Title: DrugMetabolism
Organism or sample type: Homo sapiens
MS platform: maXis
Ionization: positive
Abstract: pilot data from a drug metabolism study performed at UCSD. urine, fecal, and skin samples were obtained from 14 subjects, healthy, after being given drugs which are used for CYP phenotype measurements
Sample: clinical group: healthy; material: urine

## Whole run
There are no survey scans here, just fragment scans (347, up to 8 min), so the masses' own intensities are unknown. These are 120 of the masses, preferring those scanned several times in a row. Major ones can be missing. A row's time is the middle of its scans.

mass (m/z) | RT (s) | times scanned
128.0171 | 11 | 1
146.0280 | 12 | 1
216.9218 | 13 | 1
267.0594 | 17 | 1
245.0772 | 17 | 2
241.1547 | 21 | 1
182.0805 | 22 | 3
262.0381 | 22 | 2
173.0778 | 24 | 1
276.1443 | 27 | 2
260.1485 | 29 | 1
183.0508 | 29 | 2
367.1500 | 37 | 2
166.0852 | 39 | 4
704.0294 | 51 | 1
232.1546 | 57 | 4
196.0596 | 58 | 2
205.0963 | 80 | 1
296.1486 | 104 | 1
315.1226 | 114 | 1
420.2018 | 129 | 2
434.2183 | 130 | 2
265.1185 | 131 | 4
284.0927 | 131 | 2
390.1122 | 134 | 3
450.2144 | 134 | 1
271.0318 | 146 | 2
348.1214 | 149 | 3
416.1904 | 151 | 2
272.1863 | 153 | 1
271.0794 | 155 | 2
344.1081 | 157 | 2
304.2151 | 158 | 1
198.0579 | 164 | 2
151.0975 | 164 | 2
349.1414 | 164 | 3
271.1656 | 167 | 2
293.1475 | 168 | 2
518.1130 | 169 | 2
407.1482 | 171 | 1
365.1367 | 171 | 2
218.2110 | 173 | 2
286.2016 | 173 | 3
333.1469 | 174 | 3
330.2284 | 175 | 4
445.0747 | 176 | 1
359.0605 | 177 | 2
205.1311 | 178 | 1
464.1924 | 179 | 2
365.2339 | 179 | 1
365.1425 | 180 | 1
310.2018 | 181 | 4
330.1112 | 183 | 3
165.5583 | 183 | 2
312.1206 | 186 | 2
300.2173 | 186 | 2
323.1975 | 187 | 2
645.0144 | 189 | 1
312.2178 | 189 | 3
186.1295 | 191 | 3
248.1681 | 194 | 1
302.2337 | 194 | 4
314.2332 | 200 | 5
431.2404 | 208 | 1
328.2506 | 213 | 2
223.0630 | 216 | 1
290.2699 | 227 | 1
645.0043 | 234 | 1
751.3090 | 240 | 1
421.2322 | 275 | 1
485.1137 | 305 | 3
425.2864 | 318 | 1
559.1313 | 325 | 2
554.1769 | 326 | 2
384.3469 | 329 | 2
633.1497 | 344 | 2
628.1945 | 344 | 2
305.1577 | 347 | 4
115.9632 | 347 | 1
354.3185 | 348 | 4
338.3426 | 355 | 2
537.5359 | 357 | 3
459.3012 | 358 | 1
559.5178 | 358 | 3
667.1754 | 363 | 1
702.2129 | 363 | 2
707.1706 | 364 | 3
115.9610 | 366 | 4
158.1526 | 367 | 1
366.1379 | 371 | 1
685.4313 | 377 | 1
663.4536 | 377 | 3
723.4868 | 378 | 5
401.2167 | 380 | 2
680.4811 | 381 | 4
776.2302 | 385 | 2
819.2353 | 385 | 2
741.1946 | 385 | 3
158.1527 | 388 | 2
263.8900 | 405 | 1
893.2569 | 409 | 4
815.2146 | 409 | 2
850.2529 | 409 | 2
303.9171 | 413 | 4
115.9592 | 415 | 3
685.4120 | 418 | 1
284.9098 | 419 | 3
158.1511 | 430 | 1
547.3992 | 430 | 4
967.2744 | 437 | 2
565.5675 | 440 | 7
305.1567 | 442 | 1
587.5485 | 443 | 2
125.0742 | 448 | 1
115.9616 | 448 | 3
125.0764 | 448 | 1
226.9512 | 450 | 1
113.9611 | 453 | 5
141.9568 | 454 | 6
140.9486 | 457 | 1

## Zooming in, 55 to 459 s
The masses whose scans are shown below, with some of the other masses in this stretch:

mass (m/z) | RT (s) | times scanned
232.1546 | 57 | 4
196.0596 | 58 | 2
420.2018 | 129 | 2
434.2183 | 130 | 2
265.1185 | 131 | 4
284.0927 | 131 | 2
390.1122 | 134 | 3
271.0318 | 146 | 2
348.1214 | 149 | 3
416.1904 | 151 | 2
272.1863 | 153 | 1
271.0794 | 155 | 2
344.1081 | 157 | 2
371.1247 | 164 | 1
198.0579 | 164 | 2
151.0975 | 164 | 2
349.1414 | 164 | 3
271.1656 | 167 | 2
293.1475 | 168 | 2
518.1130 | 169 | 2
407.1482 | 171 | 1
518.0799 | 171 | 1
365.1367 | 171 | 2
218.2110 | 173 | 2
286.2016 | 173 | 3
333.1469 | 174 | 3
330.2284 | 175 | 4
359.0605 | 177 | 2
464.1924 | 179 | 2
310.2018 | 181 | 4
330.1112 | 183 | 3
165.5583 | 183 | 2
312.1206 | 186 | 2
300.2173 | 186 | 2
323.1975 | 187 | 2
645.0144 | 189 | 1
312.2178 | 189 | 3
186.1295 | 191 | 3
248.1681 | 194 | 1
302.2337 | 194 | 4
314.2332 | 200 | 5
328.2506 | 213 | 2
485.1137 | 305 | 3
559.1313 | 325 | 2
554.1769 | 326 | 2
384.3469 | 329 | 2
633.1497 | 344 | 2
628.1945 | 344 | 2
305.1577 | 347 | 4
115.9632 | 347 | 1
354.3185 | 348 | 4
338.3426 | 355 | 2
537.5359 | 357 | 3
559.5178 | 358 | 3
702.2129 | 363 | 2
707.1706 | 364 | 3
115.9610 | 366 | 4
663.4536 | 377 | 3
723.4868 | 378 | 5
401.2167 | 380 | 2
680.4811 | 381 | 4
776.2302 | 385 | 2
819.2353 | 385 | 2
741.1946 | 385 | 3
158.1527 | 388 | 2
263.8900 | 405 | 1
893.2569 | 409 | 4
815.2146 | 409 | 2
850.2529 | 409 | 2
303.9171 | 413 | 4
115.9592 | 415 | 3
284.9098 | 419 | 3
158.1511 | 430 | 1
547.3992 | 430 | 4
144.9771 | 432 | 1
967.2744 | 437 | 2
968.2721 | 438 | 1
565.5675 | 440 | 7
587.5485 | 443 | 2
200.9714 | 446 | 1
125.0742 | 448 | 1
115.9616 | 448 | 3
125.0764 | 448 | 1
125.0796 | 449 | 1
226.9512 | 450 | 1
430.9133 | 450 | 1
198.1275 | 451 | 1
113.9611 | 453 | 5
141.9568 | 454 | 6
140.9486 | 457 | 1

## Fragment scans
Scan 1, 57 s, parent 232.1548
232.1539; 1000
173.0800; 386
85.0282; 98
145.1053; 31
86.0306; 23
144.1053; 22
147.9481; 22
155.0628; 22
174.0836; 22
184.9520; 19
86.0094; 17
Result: The ion is C11H22NO4+. Class: Fatty Acyls.
Annotated peaks:
- m/z 85.0282 C4H5O2+
- m/z 173.0800 C8H13O4+ (C3H9N lost)
- m/z 232.1539 C11H22NO4+ precursor

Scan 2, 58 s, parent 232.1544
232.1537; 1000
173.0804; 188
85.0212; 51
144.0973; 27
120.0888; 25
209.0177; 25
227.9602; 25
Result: The ion is C11H22NO4+. Class: Fatty Acyls.
Annotated peaks:
- m/z 173.0804 C8H13O4+ (C3H9N lost)
- m/z 232.1537 C11H22NO4+ precursor

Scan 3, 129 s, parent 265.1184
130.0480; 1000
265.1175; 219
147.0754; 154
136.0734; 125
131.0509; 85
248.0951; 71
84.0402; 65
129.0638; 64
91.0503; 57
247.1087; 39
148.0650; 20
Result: [M+H]+ of Phenylacetylglutamine (C13H16N2O4); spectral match. c1ccccc1CC(=O)NC(CCC(N)=O)C(=O)O. (Carboxylic acids and derivatives).
Annotated peaks:
- m/z 91.0503 C2H7N2O2+
- m/z 129.0638 C5H9N2O2+
- m/z 130.0480 C5H8NO3+
- m/z 136.0734 C8H10NO+
- m/z 147.0754 C5H11N2O3+
- m/z 247.1087 C13H15N2O3+ (H2O lost)
- m/z 265.1175 C13H17N2O4+ precursor

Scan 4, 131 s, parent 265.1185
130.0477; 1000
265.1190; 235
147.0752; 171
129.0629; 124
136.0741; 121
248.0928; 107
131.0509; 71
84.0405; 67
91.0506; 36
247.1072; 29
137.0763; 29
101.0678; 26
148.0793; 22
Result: Phenylacetylglutamine, C13H16N2O4, [M+H]+, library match (level 2). SMILES NC(=O)CCC(NC(=O)Cc1ccccc1)C(=O)O. (Organic acids and derivatives / Carboxylic acids and derivatives).
Annotated peaks:
- m/z 91.0506 C2H7N2O2+
- m/z 130.0477 C5H8NO3+
- m/z 136.0741 C8H10NO+
- m/z 147.0752 C5H11N2O3+
- m/z 247.1072 C13H15N2O3+ (H2O lost)
- m/z 248.0928 C13H14NO4+ (NH3 lost)
- m/z 265.1190 C13H17N2O4+ precursor

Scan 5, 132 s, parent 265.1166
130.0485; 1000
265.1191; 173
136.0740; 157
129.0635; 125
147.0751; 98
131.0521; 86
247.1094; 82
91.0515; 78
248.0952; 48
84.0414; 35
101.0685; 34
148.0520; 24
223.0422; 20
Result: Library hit: Phenylacetylglutamine; C13H16N2O4; [M+H]+; NC(=O)CCC(NC(=O)Cc1ccccc1)C(=O)O. (Organic acids and derivatives > Carboxylic acids and derivatives).
Annotated peaks:
- m/z 91.0515 C2H7N2O2+
- m/z 130.0485 C5H8NO3+
- m/z 136.0740 C8H10NO+
- m/z 147.0751 C5H11N2O3+
- m/z 265.1191 C13H17N2O4+ precursor

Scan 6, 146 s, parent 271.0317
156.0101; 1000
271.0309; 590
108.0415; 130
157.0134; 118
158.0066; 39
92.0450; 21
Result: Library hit: sulfamethizole; C9H10N4O2S2; [M+H]+; Cc1nnc(NS(=O)(=O)c2ccc(N)cc2)s1. (Benzene and substituted derivatives).
Annotated peaks:
- m/z 156.0101 C6H6NO2S+
- m/z 271.0309 C9H11N4O2S2+ precursor

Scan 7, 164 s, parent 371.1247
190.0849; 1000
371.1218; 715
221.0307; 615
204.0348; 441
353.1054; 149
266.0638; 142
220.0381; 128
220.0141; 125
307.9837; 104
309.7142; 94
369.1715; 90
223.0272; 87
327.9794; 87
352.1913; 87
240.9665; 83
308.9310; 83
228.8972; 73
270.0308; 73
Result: Candidate ion formulas, none certain: C19H19N2O6+ 0.14.

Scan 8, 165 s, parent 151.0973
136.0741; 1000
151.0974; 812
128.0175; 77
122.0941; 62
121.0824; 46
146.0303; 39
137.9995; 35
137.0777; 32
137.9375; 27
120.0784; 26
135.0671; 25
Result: Best ion formula, uncertain: C7H11N4+.

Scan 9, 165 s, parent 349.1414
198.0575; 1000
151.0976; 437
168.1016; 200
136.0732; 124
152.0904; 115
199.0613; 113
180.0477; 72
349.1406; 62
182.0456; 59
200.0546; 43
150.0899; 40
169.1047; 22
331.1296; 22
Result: Best ion formula, uncertain: C20H22NaO4+. This ion alone may not settle the call. Much of the strong signal is not assigned to this ion.

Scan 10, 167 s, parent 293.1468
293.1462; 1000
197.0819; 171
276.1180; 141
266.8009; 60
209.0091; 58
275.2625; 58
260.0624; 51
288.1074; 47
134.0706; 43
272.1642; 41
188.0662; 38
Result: C13H22N2NaO4+; most likely C13H22N2O4 as [M+Na]+. No structure assigned. A better scan would help confirm this.
Annotated peaks:
- m/z 188.0662 C9H11NNaO2+
- m/z 197.0819 C10H13O4+ (C3H9N2Na lost)
- m/z 276.1180 C13H19NNaO4+ (NH3 lost)
- m/z 293.1462 C13H22N2NaO4+ precursor

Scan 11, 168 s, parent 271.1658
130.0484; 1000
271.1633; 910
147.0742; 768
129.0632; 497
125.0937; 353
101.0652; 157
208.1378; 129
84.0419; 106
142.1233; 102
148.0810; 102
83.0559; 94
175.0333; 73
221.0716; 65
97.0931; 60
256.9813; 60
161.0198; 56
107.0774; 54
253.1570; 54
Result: Appears at about the same time as scan 10, and together they fit one molecule, C13H22N2O4, as [M+Na]+ there and [M+H]+ here. So this ion is probably C13H23N2O4+.
Annotated peaks:
- m/z 130.0484 C5H8NO3+
- m/z 142.1233 C8H16NO+
- m/z 147.0742 C5H11N2O3+
- m/z 271.1633 C13H23N2O4+ precursor

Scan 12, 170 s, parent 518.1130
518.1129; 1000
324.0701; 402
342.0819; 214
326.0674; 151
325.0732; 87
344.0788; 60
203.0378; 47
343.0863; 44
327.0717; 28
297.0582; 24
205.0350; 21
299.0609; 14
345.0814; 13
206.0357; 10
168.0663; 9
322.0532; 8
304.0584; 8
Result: Tentatively 1-hydroxymidazolam beta-glucuronide, O=C(O)C1OC(OCc2ncc3n2-c2ccc(Cl)cc2C(c2ccccc2F)=NC3)C(O)C(O)C1O or a related isomer (C24H21ClFN3O7, [M+H]+). Class: Benzodiazepines.
Annotated peaks:
- m/z 297.0582 C17H11ClFN2+
- m/z 518.1129 C24H22ClFN3O7+ precursor

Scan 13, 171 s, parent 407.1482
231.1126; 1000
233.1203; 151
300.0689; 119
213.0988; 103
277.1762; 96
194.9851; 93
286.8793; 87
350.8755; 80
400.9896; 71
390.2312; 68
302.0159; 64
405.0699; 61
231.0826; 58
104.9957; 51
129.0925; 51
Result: Candidate ion formulas, none certain: C16H27N2O8S+ 0.08. Losses from the precursor: C6H8O6 to 231.1126.

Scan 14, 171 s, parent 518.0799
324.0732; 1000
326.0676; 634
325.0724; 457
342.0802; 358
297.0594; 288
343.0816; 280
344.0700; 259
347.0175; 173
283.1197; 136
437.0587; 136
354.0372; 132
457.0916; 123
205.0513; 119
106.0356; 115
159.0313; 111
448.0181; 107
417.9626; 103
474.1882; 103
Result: Unassigned.

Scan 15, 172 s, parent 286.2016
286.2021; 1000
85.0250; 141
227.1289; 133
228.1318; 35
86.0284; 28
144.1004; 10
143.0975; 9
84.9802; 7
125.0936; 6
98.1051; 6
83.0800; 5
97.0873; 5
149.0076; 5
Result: The ion is C15H28NO4+. A better scan would help confirm this.

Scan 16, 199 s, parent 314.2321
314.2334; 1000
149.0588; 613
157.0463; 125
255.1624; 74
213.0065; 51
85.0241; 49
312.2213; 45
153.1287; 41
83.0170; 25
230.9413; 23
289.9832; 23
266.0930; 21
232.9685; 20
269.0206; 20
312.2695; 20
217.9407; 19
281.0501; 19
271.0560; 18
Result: The ion is C17H32NO4+. Class: Fatty Acyls.
Annotated peaks:
- m/z 149.0588 C9H9O2+
- m/z 314.2334 C17H32NO4+ precursor

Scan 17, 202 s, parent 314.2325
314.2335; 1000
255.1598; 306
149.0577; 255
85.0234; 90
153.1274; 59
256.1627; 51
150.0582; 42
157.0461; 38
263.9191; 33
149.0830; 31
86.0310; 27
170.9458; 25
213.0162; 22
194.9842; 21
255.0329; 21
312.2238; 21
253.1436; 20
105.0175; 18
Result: The ion is C17H32NO4+. Class: Fatty Acyls.
Annotated peaks:
- m/z 105.0175 C3H5O4+
- m/z 149.0577 C9H9O2+
- m/z 153.1274 C10H17O+
- m/z 255.1598 C14H23O4+ (C3H9N lost)
- m/z 314.2335 C17H32NO4+ precursor

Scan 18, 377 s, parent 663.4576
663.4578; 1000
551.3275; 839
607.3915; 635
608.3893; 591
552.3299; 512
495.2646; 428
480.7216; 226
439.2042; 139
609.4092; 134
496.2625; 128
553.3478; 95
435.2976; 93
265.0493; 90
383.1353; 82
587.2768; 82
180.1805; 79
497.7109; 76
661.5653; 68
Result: C42H64O4P+; most likely C42H63O4P as [M+H]+. No structure assigned. Class: Organic phosphoric acids and derivatives.
Annotated peaks:
- m/z 383.1353 C22H24O4P+
- m/z 435.2976 C26H44O3P+
- m/z 439.2042 C26H32O4P+
- m/z 495.2646 C30H40O4P+
- m/z 551.3275 C34H48O4P+
- m/z 607.3915 C38H56O4P+ (C4H8 lost)
- m/z 609.4092 C38H58O4P+ (C4H6 lost)
- m/z 663.4578 C42H64O4P+ precursor
Structure candidates for C42H63O4P [M+H]+, most likely first:
- Tris(2,4-di-tert-butylphenyl)phosphate, CC(C)(C)c1ccc(OP(=O)(Oc2ccc(C(C)(C)C)cc2C(C)(C)C)Oc2ccc(C(C)(C)C)cc2C(C)(C)C)c(C(C)(C)C)c1 0.47
- tris(2,6-ditert-butylphenyl) phosphate, CC(C)(C)c1cccc(C(C)(C)C)c1OP(=O)(Oc1c(C(C)(C)C)cccc1C(C)(C)C)Oc1c(C(C)(C)C)cccc1C(C)(C)C 0.05
- other 0.48

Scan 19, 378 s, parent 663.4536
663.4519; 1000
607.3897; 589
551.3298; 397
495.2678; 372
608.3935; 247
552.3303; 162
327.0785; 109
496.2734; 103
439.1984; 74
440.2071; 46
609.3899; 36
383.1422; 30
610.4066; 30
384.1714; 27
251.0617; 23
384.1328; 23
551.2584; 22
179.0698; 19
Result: Putatively Tris(2,4-di-tert-butylphenyl)phosphate (C42H63O4P, [M+H]+): c1cc(C(C)(C)C)cc(C(C)(C)C)c1OP(=O)(Oc1ccc(C(C)(C)C)cc1C(C)(C)C)Oc1ccc(C(C)(C)C)cc1C(C)(C)C. Belongs to Organic acids and derivatives > Organic phosphoric acids and derivatives.
Annotated peaks:
- m/z 383.1422 C22H24O4P+
- m/z 495.2678 C30H40O4P+
- m/z 551.3298 C34H48O4P+
- m/z 607.3897 C38H56O4P+ (C4H8 lost)
- m/z 663.4519 C42H64O4P+ precursor

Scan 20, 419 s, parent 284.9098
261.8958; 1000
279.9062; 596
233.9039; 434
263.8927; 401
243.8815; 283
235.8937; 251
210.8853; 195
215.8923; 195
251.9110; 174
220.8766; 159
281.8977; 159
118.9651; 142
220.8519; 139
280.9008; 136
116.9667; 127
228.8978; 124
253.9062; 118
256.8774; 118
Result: Likely inorganic or metal-containing ion.

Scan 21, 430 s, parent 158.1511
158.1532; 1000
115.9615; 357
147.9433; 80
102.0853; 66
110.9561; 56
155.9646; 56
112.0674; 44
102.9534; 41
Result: Likely inorganic or metal-containing ion. A better scan would help confirm this.

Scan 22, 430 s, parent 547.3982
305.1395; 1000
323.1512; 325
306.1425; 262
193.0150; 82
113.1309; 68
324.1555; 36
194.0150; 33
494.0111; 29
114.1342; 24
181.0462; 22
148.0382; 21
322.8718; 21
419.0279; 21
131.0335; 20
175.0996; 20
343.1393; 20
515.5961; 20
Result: C33H55O6+; most likely C33H54O6 as [M+H]+. No structure assigned. A better scan would help confirm this.
Annotated peaks:
- m/z 113.1309 C8H17+
- m/z 305.1395 C17H21O5+
Structure candidates for C33H54O6 [M+H]+, most likely first:
- Tris(2-ethylhexyl)trimellitate, CCCCC(CC)COC(=O)c1ccc(C(=O)OCC(CC)CCCC)c(C(=O)OCC(CC)CCCC)c1 0.40
- trioctyl benzene-1,2,4-tricarboxylate, CCCCCCCCOC(=O)c1ccc(C(=O)OCCCCCCCC)c(C(=O)OCCCCCCCC)c1 0.19
- tris(2-methylheptyl) benzene-1,2,4-tricarboxylate, CCCCCC(C)COC(=O)c1ccc(C(=O)OCC(C)CCCCC)c(C(=O)OCC(C)CCCCC)c1 0.08
- CCCCCC(C)COC(=O)c1ccc(C(=O)OCCC(C)CCCC)c(C(=O)OCCCCC(C)CC)c1 0.03
- tris(3-ethyl-2-methylpentyl) benzene-1,2,4-tricarboxylate, CCC(CC)C(C)COC(=O)c1ccc(C(=O)OCC(C)C(CC)CC)c(C(=O)OCC(C)C(CC)CC)c1 0.03
- other 0.27

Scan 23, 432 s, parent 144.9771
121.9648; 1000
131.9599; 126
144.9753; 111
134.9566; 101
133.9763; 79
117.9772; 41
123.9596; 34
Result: Likely inorganic or metal-containing ion. A better scan would help confirm this.

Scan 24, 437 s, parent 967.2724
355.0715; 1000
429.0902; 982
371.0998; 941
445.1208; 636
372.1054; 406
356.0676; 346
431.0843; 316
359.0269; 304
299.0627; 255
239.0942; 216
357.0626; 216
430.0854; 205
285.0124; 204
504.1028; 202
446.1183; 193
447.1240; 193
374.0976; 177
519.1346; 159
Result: Likely siloxane background ion.

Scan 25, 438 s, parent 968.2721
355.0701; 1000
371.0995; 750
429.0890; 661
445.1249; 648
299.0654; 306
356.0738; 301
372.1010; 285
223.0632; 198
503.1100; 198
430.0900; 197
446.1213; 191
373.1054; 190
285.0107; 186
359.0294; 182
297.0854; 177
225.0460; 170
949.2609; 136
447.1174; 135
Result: Likely siloxane background ion. A better scan would help confirm this.

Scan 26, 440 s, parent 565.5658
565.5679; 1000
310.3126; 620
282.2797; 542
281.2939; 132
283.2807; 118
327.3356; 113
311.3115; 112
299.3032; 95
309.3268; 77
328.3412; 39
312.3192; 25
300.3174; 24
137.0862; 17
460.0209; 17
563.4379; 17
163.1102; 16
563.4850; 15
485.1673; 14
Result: The ion is C36H73N2O2+. Class: Fatty Acyls. A better scan would help confirm this.
Annotated peaks:
- m/z 281.2939 C18H37N2+
- m/z 282.2797 C18H36NO+
- m/z 299.3032 C18H39N2O+
- m/z 309.3268 C20H41N2+
- m/z 327.3356 C20H43N2O+
- m/z 565.5679 C36H73N2O2+ precursor

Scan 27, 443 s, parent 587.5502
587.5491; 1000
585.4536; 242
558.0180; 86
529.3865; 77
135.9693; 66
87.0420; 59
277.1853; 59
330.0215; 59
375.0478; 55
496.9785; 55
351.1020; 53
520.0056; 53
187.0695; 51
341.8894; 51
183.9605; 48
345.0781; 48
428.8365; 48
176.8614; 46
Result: The ion is C36H72N2NaO2+. This ion alone may not settle the call.

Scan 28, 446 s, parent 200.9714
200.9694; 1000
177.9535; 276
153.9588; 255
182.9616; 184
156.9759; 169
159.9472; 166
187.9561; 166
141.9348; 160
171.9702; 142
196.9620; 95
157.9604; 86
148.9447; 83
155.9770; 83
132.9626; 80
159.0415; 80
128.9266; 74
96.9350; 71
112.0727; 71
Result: Likely inorganic or metal-containing ion. A better scan would help confirm this.

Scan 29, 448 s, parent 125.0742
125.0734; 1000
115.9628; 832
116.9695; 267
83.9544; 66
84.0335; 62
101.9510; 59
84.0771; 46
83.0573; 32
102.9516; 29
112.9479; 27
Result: Likely inorganic or metal-containing ion.

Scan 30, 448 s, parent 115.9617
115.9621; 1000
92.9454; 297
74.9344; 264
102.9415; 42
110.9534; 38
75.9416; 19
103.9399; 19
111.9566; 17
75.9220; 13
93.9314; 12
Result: Likely inorganic or metal-containing ion.

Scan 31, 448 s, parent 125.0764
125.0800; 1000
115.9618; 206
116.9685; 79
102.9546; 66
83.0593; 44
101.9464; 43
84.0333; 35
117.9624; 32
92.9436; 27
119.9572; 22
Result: Likely inorganic or metal-containing ion.

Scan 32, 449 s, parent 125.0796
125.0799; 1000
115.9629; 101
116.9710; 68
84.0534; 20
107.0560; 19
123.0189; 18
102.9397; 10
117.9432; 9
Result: Likely inorganic or metal-containing ion. A better scan would help confirm this.

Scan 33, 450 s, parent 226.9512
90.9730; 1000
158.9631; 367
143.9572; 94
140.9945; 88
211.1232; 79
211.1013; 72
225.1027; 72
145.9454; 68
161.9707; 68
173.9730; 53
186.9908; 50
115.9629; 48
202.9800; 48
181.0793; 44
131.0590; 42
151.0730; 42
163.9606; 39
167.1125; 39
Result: Likely salt cluster ion.

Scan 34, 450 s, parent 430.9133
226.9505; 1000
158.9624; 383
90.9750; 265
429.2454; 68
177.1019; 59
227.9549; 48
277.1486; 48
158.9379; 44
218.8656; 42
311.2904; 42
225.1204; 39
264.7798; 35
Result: Likely salt cluster ion.

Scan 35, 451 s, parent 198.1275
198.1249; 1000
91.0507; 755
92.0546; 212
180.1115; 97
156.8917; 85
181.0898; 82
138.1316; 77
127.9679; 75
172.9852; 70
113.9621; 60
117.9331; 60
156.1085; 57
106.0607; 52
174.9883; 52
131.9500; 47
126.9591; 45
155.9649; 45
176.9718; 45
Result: The ion is C14H16N+. A better scan would help confirm this.

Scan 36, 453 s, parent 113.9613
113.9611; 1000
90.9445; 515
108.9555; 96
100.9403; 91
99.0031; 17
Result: Likely inorganic or metal-containing ion.

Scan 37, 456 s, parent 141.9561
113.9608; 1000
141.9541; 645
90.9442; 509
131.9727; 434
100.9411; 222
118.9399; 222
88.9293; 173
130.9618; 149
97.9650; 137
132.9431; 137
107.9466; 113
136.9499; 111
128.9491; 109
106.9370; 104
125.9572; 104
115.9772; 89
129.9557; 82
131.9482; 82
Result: Likely inorganic or metal-containing ion.

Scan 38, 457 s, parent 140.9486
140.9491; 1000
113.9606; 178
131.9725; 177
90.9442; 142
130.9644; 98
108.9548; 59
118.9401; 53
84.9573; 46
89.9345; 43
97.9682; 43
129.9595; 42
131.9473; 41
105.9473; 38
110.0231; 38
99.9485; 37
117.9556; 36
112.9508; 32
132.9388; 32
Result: Likely inorganic or metal-containing ion.

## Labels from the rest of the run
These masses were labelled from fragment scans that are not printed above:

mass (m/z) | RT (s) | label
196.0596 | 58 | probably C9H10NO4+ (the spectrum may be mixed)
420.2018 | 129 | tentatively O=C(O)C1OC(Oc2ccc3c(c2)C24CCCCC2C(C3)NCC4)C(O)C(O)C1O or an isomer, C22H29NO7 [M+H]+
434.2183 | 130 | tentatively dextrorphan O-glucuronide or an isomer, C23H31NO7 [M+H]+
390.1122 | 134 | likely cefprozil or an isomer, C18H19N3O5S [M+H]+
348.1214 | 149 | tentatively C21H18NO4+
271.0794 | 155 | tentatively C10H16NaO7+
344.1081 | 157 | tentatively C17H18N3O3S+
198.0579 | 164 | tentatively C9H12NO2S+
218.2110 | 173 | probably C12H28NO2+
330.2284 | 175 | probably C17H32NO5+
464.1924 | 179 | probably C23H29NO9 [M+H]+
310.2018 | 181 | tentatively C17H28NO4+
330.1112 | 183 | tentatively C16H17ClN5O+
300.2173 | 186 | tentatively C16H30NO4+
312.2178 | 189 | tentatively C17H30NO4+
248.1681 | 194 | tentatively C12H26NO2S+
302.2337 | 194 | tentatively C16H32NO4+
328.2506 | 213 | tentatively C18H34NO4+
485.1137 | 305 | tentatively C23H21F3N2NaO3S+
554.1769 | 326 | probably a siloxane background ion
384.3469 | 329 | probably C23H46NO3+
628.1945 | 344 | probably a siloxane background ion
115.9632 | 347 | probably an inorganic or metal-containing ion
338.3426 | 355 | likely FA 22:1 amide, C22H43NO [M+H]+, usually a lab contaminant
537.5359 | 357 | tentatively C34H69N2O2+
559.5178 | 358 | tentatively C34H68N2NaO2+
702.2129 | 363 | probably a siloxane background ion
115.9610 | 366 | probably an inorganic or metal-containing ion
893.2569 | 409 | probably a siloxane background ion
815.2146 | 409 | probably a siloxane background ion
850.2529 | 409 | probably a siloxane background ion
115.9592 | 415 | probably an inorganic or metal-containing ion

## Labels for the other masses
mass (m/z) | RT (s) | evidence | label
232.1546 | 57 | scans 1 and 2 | C11H22NO4+
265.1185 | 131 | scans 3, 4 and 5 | putatively Phenylacetylglutamine, C13H16N2O4 [M+H]+
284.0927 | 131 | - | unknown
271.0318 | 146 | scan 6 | putatively sulfamethizole, C9H10N4O2S2 [M+H]+, often an added standard
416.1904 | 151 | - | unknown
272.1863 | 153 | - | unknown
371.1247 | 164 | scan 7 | unknown
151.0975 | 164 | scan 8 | tentatively C7H11N4+
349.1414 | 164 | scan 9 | tentatively C20H22NaO4+ (the spectrum may be mixed)
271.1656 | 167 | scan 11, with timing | probably [M+H]+ of the molecule that gives 293.1475 (C13H22N2O4)
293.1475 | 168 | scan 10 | probably C13H22N2O4 [M+Na]+
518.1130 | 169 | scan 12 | tentatively 1-hydroxymidazolam beta-glucuronide or an isomer, C24H21ClFN3O7 [M+H]+
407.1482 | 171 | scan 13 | unknown
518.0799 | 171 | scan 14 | unknown
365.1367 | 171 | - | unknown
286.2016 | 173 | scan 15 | probably C15H28NO4+
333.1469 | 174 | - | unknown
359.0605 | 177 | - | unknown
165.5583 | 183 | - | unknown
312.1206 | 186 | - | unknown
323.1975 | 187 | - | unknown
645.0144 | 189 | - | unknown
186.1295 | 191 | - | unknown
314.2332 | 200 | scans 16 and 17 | C17H32NO4+
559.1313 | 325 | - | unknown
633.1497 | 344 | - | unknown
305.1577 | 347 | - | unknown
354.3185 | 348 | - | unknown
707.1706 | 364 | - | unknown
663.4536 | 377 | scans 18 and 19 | putatively Tris(2,4-di-tert-butylphenyl)phosphate, C42H63O4P [M+H]+, usually a lab contaminant
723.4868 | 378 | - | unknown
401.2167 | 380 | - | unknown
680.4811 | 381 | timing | probably [M+NH4]+ of the molecule that gives 663.4536 (putatively Tris(2,4-di-tert-butylphenyl)phosphate), usually a lab contaminant
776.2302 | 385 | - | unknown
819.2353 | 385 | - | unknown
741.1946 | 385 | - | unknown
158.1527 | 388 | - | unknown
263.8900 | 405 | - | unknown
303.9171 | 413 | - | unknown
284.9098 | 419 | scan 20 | probably an inorganic or metal-containing ion
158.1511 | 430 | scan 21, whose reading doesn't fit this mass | unknown
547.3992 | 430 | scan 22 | probably C33H54O6 [M+H]+
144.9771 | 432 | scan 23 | probably an inorganic or metal-containing ion
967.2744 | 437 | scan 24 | probably a siloxane background ion
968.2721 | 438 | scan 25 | probably a siloxane background ion
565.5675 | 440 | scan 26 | probably C36H73N2O2+
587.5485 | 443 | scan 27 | probably C36H72N2NaO2+
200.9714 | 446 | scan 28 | probably an inorganic or metal-containing ion
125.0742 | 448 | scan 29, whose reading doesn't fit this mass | unknown
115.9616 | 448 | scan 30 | probably an inorganic or metal-containing ion
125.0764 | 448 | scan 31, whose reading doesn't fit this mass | unknown
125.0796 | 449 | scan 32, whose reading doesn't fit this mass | unknown
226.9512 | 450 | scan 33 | probably a salt cluster ion
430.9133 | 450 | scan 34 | probably a salt cluster ion
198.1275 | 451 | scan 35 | probably C14H16N+
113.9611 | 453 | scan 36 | probably an inorganic or metal-containing ion
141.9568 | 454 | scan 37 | probably an inorganic or metal-containing ion
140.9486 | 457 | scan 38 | probably an inorganic or metal-containing ion

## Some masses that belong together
- At 168 s, 2 masses probably come from one molecule, C13H22N2O4: 293.1475 [M+Na]+ and 271.1656 [M+H]+.
- At 377 s, 2 masses probably come from one molecule, putatively Tris(2,4-di-tert-butylphenyl)phosphate (C42H63O4P), usually a lab contaminant: 663.4536 [M+H]+ and 680.4811 [M+NH4]+.